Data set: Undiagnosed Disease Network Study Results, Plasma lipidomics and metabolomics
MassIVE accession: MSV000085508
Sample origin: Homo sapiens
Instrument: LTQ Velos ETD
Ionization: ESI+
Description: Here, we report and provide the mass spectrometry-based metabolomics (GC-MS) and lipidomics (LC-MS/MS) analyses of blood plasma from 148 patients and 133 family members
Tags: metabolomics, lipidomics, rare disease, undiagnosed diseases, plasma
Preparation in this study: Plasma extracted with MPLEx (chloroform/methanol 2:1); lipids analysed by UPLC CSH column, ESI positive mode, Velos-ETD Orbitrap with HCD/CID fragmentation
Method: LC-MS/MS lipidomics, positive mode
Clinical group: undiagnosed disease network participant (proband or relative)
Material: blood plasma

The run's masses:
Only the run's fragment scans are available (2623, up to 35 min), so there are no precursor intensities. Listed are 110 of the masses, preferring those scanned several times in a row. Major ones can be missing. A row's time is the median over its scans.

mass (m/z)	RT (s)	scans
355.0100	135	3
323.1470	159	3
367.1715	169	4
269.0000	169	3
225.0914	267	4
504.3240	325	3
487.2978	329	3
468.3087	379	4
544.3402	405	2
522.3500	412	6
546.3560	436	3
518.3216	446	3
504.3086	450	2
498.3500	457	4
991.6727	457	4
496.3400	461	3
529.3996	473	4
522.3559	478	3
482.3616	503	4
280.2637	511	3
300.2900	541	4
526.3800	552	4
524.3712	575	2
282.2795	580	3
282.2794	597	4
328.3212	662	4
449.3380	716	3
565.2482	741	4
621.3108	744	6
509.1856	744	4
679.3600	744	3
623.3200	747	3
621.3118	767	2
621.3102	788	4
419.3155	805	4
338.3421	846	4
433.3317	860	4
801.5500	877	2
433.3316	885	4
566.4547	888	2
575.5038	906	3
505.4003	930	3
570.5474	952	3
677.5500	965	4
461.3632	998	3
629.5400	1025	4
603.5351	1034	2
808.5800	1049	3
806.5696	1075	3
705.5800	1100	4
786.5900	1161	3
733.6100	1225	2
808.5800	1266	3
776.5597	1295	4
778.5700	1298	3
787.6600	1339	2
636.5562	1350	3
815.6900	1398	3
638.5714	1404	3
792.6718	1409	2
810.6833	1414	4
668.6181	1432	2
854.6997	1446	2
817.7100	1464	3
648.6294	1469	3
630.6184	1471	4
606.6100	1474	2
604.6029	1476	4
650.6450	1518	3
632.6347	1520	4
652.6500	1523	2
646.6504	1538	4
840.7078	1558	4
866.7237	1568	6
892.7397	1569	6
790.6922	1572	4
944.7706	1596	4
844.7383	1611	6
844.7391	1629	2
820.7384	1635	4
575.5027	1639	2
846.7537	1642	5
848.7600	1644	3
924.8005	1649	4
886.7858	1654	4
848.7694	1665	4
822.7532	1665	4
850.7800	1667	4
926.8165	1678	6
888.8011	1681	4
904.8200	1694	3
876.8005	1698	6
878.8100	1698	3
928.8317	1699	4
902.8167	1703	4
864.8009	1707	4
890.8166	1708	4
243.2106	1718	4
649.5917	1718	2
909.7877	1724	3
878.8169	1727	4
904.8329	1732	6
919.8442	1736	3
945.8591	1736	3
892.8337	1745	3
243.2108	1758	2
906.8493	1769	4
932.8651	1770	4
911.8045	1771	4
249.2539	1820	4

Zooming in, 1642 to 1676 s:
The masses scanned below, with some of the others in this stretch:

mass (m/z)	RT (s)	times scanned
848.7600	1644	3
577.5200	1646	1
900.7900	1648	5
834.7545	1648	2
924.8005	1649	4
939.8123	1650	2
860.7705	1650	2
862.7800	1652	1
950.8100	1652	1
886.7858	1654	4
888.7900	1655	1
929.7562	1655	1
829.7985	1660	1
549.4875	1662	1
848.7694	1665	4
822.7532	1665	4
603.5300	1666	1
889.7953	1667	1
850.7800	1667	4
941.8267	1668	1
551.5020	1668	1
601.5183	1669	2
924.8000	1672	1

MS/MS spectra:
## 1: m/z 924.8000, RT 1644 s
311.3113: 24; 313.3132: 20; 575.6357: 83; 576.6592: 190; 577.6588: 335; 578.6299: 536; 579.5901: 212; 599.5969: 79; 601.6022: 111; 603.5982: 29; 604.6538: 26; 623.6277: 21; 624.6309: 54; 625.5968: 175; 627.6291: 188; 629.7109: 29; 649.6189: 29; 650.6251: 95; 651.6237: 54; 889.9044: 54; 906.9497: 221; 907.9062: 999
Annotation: Tentative composition C59H106NO6+.

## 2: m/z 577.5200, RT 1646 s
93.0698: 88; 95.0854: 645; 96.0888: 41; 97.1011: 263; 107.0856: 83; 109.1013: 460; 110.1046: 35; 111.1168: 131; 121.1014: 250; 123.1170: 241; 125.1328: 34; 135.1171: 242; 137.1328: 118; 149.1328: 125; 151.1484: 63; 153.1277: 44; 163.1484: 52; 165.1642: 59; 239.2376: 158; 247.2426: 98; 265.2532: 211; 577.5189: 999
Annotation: Composition C37H69O4+; not identified further. Estimated probability 1.00. Likely class: Glycerolipids.
Peaks: 93.0698 = C7H9+ | 95.0854 = C7H11+ | 97.1011 = C7H13+ | 107.0856 = C8H11+ | 109.1013 = C8H13+ | 111.1168 = C8H15+ | 121.1014 = C9H13+ | 123.1170 = C9H15+ | 125.1328 = C9H17+ | 135.1171 = C10H15+ | 137.1328 = C10H17+ | 149.1328 = C11H17+ | 151.1484 = C11H19+ | 153.1277 = C10H17O+ | 163.1484 = C12H19+ | 165.1642 = C12H21+ | 239.2376 = C16H31O+ | 247.2426 = C18H31+ | 265.2532 = C18H33O+ | 577.5189 = precursor

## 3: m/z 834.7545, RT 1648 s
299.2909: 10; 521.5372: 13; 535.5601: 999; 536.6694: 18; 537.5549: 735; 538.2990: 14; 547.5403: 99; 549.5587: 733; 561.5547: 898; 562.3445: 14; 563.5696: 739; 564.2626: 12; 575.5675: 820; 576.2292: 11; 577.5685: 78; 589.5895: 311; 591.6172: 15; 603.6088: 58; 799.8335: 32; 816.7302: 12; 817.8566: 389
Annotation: Tentative composition C52H100NO6+. Much of the strong signal is not assigned to this ion.

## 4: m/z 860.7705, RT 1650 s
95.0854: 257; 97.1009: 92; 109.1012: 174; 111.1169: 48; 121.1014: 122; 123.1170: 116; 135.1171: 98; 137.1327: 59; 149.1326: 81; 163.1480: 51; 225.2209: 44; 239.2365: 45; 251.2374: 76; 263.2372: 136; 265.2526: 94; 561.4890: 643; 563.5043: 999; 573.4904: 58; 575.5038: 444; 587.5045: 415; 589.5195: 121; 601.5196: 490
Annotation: [M+NH4]+ of TG 51:3, C54H98O6 (rule-based lipid annotation). Sum composition; the individual chains are not resolved.
Peaks: 95.0854 = C7H11+ | 97.1009 = C7H13+ | 109.1012 = C8H13+ | 111.1169 = C8H15+ | 121.1014 = C9H13+ | 123.1170 = C9H15+ | 135.1171 = C10H15+ | 137.1327 = C10H17+ | 149.1326 = C11H17+ | 163.1480 = C12H19+ | 225.2209 = C15H29O+ | 239.2365 = C16H31O+ | 251.2374 = C17H31O+ | 263.2372 = C18H31O+ | 265.2526 = C18H33O+ | 561.4890 = C36H65O4+ | 563.5043 = C36H67O4+ | 573.4904 = C37H65O4+ | 575.5038 = C37H67O4+ | 587.5045 = C38H67O4+ | 589.5195 = C38H69O4+ | 601.5196 = C39H69O4+

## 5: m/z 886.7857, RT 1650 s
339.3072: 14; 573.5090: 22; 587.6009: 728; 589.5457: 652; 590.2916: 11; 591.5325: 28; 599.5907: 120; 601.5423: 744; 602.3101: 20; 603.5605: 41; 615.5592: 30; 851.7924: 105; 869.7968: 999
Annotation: Tentative composition C56H104NO6+. Estimated probability 0.79.
Peaks: 589.5457 = C38H71NO3+• | 601.5423 = C36H73O6+

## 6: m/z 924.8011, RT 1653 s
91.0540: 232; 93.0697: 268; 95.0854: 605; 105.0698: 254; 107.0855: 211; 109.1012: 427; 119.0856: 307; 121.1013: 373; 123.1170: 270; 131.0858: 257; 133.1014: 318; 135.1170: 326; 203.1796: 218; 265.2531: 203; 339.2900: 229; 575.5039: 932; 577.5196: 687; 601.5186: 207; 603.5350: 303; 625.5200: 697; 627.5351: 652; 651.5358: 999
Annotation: Lipid: TG 56:6 (C59H102O6, [M+NH4]+). Only the total of carbons and double bonds is known.
Peaks: 91.0540 = C7H7+ | 93.0697 = C7H9+ | 95.0854 = C7H11+ | 105.0698 = C8H9+ | 107.0855 = C8H11+ | 109.1012 = C8H13+ | 119.0856 = C9H11+ | 121.1013 = C9H13+ | 123.1170 = C9H15+ | 131.0858 = C10H11+ | 133.1014 = C10H13+ | 135.1170 = C10H15+ | 203.1796 = C15H23+ | 265.2531 = C18H33O+ | 339.2900 = C21H39O3+ | 575.5039 = C37H67O4+ | 577.5196 = C37H69O4+ | 601.5186 = C39H69O4+ | 603.5350 = C39H71O4+ | 625.5200 = C41H69O4+ | 627.5351 = C41H71O4+ | 651.5358 = C43H71O4+

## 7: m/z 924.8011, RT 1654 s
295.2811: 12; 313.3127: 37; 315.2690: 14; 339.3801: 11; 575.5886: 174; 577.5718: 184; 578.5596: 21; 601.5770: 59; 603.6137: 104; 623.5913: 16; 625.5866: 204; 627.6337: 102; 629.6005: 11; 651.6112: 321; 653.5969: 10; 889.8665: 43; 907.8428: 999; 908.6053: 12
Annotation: Composition C59H106NO6+; not identified further. A better scan would help confirm this.

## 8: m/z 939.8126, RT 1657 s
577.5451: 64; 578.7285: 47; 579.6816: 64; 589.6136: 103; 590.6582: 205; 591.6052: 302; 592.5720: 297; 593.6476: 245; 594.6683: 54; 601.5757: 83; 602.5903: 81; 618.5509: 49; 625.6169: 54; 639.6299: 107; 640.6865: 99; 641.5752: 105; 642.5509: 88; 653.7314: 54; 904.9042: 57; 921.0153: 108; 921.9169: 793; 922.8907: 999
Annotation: Tentative composition C59H107N2O6+. This ion alone may not settle the call.

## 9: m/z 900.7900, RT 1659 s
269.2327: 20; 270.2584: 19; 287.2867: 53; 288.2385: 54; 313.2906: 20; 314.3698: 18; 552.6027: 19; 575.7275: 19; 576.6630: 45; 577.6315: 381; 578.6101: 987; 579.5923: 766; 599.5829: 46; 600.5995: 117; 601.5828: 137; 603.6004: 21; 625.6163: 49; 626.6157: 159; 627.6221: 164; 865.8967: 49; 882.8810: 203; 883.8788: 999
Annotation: Tentative composition C57H104NO6+. The selected precursor is its M+2 isotope peak.

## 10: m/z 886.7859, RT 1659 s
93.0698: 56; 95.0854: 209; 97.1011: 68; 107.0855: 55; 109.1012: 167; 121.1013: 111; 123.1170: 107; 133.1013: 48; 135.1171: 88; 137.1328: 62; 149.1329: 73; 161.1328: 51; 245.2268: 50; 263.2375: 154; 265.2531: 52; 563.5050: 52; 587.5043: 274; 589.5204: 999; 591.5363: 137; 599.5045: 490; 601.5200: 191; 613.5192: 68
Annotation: Lipid: TG 53:4 (C56H100O6, [M+NH4]+).
Peaks: 93.0698 = C7H9+ | 95.0854 = C7H11+ | 97.1011 = C7H13+ | 107.0855 = C8H11+ | 109.1012 = C8H13+ | 121.1013 = C9H13+ | 123.1170 = C9H15+ | 133.1013 = C10H13+ | 135.1171 = C10H15+ | 137.1328 = C10H17+ | 149.1329 = C11H17+ | 161.1328 = C12H17+ | 245.2268 = C18H29+ | 263.2375 = C18H31O+ | 265.2531 = C18H33O+ | 563.5050 = C36H67O4+ | 587.5043 = C38H67O4+ | 589.5204 = C38H69O4+ | 591.5363 = C38H71O4+ | 599.5045 = C39H67O4+ | 601.5200 = C39H69O4+ | 613.5192 = C40H69O4+

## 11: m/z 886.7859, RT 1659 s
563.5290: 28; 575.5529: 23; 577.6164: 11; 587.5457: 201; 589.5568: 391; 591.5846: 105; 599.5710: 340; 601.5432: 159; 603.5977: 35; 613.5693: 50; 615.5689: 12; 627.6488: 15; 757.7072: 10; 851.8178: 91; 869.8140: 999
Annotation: Composition C56H104NO6+; not identified further. A better scan would help confirm this.

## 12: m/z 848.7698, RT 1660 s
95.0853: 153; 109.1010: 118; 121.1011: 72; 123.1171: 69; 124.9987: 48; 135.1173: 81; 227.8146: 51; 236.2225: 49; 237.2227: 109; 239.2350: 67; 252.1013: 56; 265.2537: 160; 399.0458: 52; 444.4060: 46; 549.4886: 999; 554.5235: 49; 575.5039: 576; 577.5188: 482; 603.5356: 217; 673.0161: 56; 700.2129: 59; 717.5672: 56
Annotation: triacylglycerol; TG 50:2; C53H98O6; [M+NH4]+.
Peaks: 95.0853 = C7H11+ | 109.1010 = C8H13+ | 121.1011 = C9H13+ | 123.1171 = C9H15+ | 135.1173 = C10H15+ | 237.2227 = C16H29O+ | 265.2537 = C18H33O+ | 444.4060 = C26H54NO4+ | 549.4886 = C35H65O4+ | 575.5039 = C37H67O4+ | 577.5188 = C37H69O4+ | 603.5356 = C39H71O4+

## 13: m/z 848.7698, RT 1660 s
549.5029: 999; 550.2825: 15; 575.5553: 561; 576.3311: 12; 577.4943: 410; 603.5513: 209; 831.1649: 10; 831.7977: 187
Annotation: Tentative composition C53H102NO6+. Much of the strong signal is not assigned to this ion.

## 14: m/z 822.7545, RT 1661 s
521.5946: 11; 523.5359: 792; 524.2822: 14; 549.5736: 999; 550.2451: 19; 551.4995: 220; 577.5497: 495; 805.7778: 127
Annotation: Composition C51H100NO6+; not identified further. A better scan would help confirm this.

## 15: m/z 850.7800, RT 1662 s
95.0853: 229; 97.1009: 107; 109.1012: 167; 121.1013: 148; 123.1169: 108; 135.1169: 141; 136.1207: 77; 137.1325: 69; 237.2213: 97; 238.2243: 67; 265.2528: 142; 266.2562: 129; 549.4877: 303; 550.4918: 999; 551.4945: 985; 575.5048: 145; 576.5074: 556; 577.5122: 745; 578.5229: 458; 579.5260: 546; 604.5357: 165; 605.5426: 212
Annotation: Tentative composition C53H102NO6+. The selected precursor is its M+2 isotope peak.

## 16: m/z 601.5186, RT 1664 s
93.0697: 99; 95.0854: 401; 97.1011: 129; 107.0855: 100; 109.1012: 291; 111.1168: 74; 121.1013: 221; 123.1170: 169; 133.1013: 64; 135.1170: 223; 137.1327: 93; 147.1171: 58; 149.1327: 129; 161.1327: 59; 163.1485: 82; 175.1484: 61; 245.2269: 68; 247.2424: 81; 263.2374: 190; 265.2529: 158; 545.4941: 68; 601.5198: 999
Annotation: Tentative composition C39H69O4+. Estimated probability 0.85.
Peaks: 93.0697 = C7H9+ | 95.0854 = C7H11+ | 97.1011 = C7H13+ | 107.0855 = C8H11+ | 109.1012 = C8H13+ | 111.1168 = C8H15+ | 121.1013 = C9H13+ | 123.1170 = C9H15+ | 133.1013 = C10H13+ | 135.1170 = C10H15+ | 137.1327 = C10H17+ | 147.1171 = C11H15+ | 149.1327 = C11H17+ | 161.1327 = C12H17+ | 163.1485 = C12H19+ | 175.1484 = C13H19+ | 245.2269 = C18H29+ | 247.2424 = C18H31+ | 263.2374 = C18H31O+ | 265.2529 = C18H33O+ | 545.4941 = C36H65O3+ (C3H4O lost) | 601.5198 = precursor

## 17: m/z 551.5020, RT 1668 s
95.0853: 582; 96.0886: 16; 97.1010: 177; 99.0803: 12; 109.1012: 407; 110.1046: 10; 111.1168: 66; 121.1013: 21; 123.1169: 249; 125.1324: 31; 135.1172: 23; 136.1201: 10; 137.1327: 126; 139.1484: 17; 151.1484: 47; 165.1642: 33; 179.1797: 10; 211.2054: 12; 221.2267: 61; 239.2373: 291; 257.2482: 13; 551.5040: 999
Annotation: Composition C35H67O4+; not identified further. Estimated probability 1.00. Likely class: Glycerolipids.
Peaks: 95.0853 = C7H11+ | 97.1010 = C7H13+ | 109.1012 = C8H13+ | 111.1168 = C8H15+ | 123.1169 = C9H15+ | 125.1324 = C9H17+ | 135.1172 = C10H15+ | 137.1327 = C10H17+ | 151.1484 = C11H19+ | 165.1642 = C12H21+ | 221.2267 = C16H29+ | 239.2373 = C16H31O+ | 551.5040 = precursor

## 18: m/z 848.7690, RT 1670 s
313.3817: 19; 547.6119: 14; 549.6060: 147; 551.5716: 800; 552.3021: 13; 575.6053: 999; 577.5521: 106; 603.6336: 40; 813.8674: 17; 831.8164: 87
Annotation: Composition C53H102NO6+; not identified further. A better scan would help confirm this.

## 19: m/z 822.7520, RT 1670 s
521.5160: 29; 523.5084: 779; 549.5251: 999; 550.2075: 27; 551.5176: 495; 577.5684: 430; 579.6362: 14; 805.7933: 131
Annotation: Tentative composition C51H100NO6+.
Peaks: 523.5084 = C34H67O3+ | 549.5251 = C36H69O3+

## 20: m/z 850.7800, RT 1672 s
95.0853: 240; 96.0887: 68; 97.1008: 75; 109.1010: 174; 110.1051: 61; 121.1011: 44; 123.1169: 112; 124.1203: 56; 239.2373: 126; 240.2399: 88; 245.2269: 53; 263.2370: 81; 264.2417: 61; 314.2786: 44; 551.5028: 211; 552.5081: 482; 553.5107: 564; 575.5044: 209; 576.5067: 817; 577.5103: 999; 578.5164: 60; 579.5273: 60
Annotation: Tentative composition C53H102NO6+. The selected precursor is its M+2 isotope peak.

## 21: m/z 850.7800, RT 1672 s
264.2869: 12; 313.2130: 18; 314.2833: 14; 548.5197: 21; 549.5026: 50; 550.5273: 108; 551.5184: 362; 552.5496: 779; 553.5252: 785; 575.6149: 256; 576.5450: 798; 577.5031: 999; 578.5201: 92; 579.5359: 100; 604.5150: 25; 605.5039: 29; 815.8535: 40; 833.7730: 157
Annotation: Tentative composition C53H102NO6+. The selected precursor is its M+2 isotope peak.

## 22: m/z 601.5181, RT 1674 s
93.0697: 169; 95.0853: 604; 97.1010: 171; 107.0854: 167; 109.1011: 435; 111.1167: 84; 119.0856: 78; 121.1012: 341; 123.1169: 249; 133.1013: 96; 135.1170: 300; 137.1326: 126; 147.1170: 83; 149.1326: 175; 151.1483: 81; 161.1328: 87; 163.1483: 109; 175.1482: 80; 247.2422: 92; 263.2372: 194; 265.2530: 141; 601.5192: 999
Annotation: Likely formula C39H70O5 ([M+H-H2O]+, ion C39H69O4+). Estimated probability 0.85.
Peaks: 93.0697 = C7H9+ | 95.0853 = C7H11+ | 97.1010 = C7H13+ | 107.0854 = C8H11+ | 109.1011 = C8H13+ | 111.1167 = C8H15+ | 119.0856 = C9H11+ | 121.1012 = C9H13+ | 123.1169 = C9H15+ | 133.1013 = C10H13+ | 135.1170 = C10H15+ | 137.1326 = C10H17+ | 147.1170 = C11H15+ | 149.1326 = C11H17+ | 151.1483 = C11H19+ | 161.1328 = C12H17+ | 163.1483 = C12H19+ | 175.1482 = C13H19+ | 247.2422 = C18H31+ | 263.2372 = C18H31O+ | 265.2530 = C18H33O+ | 601.5192 = precursor

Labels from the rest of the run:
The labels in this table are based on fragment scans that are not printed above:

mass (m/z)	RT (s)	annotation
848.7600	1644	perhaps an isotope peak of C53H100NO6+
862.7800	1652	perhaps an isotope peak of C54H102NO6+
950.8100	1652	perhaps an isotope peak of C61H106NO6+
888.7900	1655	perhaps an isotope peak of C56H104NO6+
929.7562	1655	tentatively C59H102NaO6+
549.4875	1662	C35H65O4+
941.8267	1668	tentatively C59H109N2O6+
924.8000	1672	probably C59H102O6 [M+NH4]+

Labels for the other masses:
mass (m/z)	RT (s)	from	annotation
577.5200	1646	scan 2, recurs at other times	C37H69O4+ (perhaps background, or a peak's tail)
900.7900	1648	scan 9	perhaps an isotope peak of C57H104NO6+
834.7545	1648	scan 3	tentatively C52H100NO6+ (the spectrum may be mixed)
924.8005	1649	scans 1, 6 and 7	TG 56:6, C59H102O6 [M+NH4]+
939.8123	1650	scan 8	tentatively C59H107N2O6+
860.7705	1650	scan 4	TG 51:3, C54H98O6 [M+NH4]+
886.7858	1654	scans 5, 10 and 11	TG 53:4, C56H100O6 [M+NH4]+
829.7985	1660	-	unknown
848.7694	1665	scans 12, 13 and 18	TG 50:2, C53H98O6 [M+NH4]+
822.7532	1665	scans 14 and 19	probably C51H100NO6+
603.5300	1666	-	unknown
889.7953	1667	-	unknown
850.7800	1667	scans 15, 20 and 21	perhaps an isotope peak of C53H102NO6+
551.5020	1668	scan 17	C35H67O4+
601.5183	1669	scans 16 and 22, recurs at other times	probably C39H70O5 [M+H-H2O]+ (perhaps background, or a peak's tail)